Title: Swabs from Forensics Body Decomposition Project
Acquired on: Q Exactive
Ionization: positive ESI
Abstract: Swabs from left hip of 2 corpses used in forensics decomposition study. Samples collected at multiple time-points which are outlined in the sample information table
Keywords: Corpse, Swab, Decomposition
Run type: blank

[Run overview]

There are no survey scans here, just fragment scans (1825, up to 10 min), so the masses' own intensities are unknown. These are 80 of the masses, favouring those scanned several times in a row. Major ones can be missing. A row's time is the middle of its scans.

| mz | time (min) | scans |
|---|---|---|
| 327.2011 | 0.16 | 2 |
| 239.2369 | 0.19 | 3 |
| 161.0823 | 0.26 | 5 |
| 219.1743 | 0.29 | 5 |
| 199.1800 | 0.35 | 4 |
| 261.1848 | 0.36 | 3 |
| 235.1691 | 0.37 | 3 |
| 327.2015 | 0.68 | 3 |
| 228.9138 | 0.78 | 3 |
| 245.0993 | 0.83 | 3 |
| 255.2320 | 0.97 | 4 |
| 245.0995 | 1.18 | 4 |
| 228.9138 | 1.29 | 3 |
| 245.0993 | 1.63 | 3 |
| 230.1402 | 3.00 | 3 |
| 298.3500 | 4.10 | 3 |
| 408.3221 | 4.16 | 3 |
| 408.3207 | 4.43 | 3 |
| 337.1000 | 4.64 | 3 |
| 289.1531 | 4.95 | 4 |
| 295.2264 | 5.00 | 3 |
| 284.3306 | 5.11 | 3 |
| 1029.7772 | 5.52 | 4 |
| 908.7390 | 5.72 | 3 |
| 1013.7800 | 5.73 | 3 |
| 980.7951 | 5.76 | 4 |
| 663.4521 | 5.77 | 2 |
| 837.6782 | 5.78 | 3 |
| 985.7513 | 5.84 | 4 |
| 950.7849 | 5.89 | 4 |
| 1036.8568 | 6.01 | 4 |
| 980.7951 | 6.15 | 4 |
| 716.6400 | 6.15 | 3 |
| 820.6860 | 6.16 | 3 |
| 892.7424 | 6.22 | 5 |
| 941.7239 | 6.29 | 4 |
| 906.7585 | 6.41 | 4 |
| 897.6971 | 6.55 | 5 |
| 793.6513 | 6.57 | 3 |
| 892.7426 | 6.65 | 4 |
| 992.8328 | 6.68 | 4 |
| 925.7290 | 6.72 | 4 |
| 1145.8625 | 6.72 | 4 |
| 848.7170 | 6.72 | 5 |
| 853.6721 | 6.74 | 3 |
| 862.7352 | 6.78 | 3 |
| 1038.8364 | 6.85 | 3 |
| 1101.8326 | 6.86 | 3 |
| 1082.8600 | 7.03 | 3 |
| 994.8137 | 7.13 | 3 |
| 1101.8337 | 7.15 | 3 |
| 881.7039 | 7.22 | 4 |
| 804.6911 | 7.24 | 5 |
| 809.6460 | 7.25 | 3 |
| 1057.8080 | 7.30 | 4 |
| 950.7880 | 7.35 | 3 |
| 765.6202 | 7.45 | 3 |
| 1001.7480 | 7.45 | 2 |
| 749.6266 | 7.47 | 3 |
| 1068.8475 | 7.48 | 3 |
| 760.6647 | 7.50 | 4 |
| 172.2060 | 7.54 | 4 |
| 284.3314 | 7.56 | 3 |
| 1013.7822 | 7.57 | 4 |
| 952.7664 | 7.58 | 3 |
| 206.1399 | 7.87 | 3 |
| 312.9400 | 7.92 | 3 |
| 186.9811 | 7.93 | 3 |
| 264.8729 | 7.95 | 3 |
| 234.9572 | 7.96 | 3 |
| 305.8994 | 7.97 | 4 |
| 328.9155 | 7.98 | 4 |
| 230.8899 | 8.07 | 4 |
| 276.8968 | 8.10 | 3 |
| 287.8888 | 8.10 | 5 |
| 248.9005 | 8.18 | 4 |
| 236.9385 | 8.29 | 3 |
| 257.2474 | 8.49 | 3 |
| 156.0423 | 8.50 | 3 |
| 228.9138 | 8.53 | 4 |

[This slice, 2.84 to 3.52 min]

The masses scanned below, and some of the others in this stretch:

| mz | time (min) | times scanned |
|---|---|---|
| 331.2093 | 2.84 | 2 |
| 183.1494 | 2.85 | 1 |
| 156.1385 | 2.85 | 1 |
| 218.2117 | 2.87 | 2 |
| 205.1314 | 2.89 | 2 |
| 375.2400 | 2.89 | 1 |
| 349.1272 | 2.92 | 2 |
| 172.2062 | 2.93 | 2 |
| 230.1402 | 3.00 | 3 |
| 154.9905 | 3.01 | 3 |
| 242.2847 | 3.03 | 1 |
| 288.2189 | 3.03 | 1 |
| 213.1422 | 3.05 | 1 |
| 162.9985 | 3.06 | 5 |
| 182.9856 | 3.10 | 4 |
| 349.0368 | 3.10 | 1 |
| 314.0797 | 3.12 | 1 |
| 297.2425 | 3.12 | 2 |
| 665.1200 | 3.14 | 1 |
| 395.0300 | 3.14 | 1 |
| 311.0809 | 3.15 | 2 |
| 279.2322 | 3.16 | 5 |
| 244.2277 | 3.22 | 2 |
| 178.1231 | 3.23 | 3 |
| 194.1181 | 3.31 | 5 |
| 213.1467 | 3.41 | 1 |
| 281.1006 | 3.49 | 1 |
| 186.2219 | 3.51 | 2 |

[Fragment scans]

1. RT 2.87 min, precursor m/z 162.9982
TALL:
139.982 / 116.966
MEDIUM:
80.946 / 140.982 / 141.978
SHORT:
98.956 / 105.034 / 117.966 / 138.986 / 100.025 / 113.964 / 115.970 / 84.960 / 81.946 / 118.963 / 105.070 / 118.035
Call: Likely inorganic or metal-containing ion.

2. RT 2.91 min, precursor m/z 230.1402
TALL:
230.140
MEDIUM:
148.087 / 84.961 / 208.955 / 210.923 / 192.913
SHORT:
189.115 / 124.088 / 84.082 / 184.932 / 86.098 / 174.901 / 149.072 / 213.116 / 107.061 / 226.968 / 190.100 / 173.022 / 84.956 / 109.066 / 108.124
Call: Ion formula probably C12H16N5+. The call may need more than this one scan.

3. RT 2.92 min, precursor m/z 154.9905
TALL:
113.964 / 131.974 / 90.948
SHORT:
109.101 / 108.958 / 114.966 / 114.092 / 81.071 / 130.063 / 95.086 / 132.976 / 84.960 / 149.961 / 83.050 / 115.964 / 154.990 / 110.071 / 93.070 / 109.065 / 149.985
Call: Reads as iron adduct ion (FeC4H7N2O+).

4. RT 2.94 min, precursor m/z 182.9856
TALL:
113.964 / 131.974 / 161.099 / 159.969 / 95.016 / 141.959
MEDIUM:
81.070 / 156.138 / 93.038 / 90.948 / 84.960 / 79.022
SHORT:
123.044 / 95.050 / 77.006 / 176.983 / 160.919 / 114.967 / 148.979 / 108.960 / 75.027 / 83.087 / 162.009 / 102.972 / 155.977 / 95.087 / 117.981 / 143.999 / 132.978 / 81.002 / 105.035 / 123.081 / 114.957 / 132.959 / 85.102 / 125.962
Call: Likely inorganic or metal-containing ion.

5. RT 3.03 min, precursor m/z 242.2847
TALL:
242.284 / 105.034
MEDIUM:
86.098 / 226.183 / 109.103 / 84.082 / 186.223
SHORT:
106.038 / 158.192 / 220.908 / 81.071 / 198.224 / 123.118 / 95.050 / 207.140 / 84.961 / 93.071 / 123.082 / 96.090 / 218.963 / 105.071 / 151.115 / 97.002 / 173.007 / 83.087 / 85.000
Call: Ion formula probably C16H36N+.

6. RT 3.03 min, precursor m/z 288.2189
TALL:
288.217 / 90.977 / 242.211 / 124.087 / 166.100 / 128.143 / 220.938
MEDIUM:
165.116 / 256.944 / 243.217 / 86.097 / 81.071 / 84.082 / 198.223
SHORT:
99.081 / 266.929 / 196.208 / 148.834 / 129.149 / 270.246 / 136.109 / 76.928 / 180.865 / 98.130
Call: Low-mass fragments fit 128.143 C8H18N+, 99.081 C6H11O+, 86.097 C5H12N+, 84.082 C5H10N+, 81.071 C6H9+. Formula: undetermined. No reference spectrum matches.

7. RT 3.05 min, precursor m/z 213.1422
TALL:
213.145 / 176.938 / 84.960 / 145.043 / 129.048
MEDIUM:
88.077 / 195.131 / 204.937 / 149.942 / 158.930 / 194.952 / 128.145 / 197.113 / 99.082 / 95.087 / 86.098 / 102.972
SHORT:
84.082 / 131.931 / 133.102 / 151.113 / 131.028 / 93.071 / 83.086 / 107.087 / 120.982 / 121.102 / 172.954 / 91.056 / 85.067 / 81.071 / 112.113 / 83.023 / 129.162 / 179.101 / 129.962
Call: Mass differences fit H2O to 195.131. Low-mass fragments fit 128.145 C8H18N+, 121.102 C9H13+, 112.113 C7H14N+, 107.087 C8H11+, 95.087 C7H11+, 93.071 C7H9+, 86.098 C5H12N+, 84.082 C5H10N+, 83.086 C6H11+, 81.071 C6H9+. Commonly read as 86.098 (leucine or isoleucine immonium), though other structures fit. Formula: undetermined. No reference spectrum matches.

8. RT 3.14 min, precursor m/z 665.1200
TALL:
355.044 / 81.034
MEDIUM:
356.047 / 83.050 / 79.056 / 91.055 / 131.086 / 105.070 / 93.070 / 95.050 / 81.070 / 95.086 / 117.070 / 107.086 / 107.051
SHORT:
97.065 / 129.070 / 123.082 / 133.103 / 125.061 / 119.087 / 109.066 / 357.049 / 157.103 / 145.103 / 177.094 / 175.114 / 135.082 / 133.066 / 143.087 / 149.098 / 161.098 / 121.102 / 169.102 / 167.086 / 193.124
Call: Low-mass fragments fit 131.086 C10H11+, 117.070 C9H9+, 107.086 C8H11+, 107.051 C7H7O+, 105.070 C8H9+, 95.086 C7H11+, 93.070 C7H9+, 91.055 C7H7+, 81.070 C6H9+, 79.056 C6H7+. Formula: undetermined. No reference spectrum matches.

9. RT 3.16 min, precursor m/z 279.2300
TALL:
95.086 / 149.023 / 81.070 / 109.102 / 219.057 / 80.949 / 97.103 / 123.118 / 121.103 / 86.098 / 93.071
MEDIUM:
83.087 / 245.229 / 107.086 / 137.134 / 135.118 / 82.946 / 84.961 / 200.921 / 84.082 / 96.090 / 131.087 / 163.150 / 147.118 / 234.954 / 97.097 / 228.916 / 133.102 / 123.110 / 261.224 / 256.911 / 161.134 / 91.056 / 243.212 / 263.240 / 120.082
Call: Low-mass fragments fit 109.102 C8H13+, 95.086 C7H11+, 86.098 C5H12N+, 83.087 C6H11+. Commonly read as 86.098 (leucine or isoleucine immonium), though other structures fit. Formula: undetermined. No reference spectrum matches.

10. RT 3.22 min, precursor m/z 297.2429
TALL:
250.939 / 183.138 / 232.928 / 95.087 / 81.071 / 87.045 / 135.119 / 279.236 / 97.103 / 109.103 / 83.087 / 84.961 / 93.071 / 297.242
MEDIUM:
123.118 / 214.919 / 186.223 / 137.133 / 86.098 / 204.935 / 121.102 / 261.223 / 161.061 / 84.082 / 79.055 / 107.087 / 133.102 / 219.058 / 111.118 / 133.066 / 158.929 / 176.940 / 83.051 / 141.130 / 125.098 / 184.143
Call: Mass differences fit 2 H2O to 261.223. Low-mass fragments fit 137.133 C10H17+, 123.118 C9H15+, 121.102 C9H13+, 111.118 C8H15+, 109.103 C8H13+, 107.087 C8H11+, 97.103 C7H13+, 95.087 C7H11+, 93.071 C7H9+, 87.045 C4H7O2+, 86.098 C5H12N+, 84.082 C5H10N+, 83.087 C6H11+, 83.051 C5H7O+, 81.071 C6H9+, 79.055 C6H7+. Formula: undetermined. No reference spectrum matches.

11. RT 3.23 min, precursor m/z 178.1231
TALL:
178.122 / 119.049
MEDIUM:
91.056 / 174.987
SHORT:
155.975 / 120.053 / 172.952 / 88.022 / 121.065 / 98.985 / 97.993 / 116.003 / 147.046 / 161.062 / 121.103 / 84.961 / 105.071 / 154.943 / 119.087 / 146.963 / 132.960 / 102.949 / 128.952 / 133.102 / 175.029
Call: The ion is C11H16NO+.
Peak assignments: 178.122 = C11H16NO+ precursor; 121.065 = C8H9O+; 119.049 = C8H7O+; 91.056 = C7H7+

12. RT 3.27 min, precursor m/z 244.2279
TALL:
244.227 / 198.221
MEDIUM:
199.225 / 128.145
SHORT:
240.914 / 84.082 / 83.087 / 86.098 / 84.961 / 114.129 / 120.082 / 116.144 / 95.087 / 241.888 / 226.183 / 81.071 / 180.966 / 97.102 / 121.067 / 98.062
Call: C14H30NO2+; most likely C14H29NO2 as [M+H]+. No structure assigned.
Peak assignments: 244.227 = C14H30NO2+ precursor; 198.221 = C13H28N+; 128.145 = C8H18N+; 84.082 = C5H10N+; 83.087 = C6H11+

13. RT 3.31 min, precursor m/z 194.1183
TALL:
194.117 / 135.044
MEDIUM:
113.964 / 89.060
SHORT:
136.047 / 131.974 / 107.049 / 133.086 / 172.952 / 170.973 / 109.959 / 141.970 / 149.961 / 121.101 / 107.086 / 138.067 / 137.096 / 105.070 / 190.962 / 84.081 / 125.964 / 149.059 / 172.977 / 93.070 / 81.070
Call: The ion is C11H16NO2+.
Peak assignments: 194.117 = C11H16NO2+ precursor; 135.044 = C8H7O2+; 107.049 = C7H7O+

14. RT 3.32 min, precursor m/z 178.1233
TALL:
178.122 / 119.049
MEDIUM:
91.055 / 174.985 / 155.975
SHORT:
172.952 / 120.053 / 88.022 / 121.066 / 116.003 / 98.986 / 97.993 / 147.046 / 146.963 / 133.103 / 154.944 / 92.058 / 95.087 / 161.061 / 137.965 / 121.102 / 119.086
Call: The ion is C11H16NO+.
Peak assignments: 178.122 = C11H16NO+ precursor; 121.066 = C8H9O+; 119.049 = C8H7O+; 91.055 = C7H7+

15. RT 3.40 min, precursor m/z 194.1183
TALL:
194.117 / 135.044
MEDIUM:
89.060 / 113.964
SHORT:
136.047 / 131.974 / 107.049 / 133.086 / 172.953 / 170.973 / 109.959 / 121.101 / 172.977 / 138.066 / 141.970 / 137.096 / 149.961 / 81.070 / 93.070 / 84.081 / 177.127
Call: The ion is C11H16NO2+.
Peak assignments: 194.117 = C11H16NO2+ precursor; 135.044 = C8H7O2+; 107.049 = C7H7O+

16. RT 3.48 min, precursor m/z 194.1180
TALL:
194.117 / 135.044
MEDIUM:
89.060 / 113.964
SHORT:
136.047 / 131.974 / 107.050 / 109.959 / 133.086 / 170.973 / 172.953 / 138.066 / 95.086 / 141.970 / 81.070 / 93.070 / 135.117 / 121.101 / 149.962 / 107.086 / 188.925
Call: The ion is C11H16NO2+.
Peak assignments: 194.117 = C11H16NO2+ precursor; 135.044 = C8H7O2+; 107.050 = C7H7O+

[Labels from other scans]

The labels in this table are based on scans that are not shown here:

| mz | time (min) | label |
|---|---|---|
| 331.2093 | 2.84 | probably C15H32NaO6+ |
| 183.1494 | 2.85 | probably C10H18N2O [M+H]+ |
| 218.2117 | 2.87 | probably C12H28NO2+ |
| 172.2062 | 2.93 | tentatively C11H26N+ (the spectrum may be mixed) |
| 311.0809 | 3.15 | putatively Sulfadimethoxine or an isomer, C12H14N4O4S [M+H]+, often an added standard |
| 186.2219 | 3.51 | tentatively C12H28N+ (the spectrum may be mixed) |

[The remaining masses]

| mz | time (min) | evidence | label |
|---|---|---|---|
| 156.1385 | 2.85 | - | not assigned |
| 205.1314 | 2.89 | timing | probably [M+Na]+ of the molecule that gives 183.1494 (C10H18N2O) |
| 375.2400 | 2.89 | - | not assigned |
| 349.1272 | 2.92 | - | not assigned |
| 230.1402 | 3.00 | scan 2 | tentatively C12H16N5+ |
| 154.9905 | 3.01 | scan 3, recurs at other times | probably an iron adduct ion (perhaps background, or a peak's tail) |
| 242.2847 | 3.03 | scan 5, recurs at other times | tentatively C16H36N+ (perhaps background, or a peak's tail) |
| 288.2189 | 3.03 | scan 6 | not assigned |
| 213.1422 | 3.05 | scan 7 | not assigned |
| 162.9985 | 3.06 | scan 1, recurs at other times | probably an inorganic or metal-containing ion (perhaps background, or a peak's tail) |
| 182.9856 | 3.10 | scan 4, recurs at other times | probably an inorganic or metal-containing ion (perhaps background, or a peak's tail) |
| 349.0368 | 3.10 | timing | probably [M+K]+ of the molecule that gives 311.0809 (putatively Sulfadimethoxine or an isomer), often an added standard |
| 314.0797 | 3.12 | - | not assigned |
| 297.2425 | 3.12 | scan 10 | not assigned |
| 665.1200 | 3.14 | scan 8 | not assigned |
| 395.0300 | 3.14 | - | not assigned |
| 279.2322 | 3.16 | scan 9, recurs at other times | not assigned (perhaps background, or a peak's tail) |
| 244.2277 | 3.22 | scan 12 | probably C14H29NO2 [M+H]+ |
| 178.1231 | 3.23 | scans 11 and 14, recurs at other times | C11H16NO+ (perhaps background, or a peak's tail) |
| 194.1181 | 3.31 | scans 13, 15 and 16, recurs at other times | C11H16NO2+ (perhaps background, or a peak's tail) |
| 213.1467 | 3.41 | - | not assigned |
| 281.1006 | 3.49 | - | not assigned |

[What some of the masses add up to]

- At 2.85 min, 2 masses probably come from one molecule, C10H18N2O: 183.1494 [M+H]+ and 205.1314 [M+Na]+.
- At 3.15 min, 2 masses probably come from one molecule, putatively Sulfadimethoxine or an isomer (C12H14N4O4S), often an added standard: 311.0809 [M+H]+ and 349.0368 [M+K]+.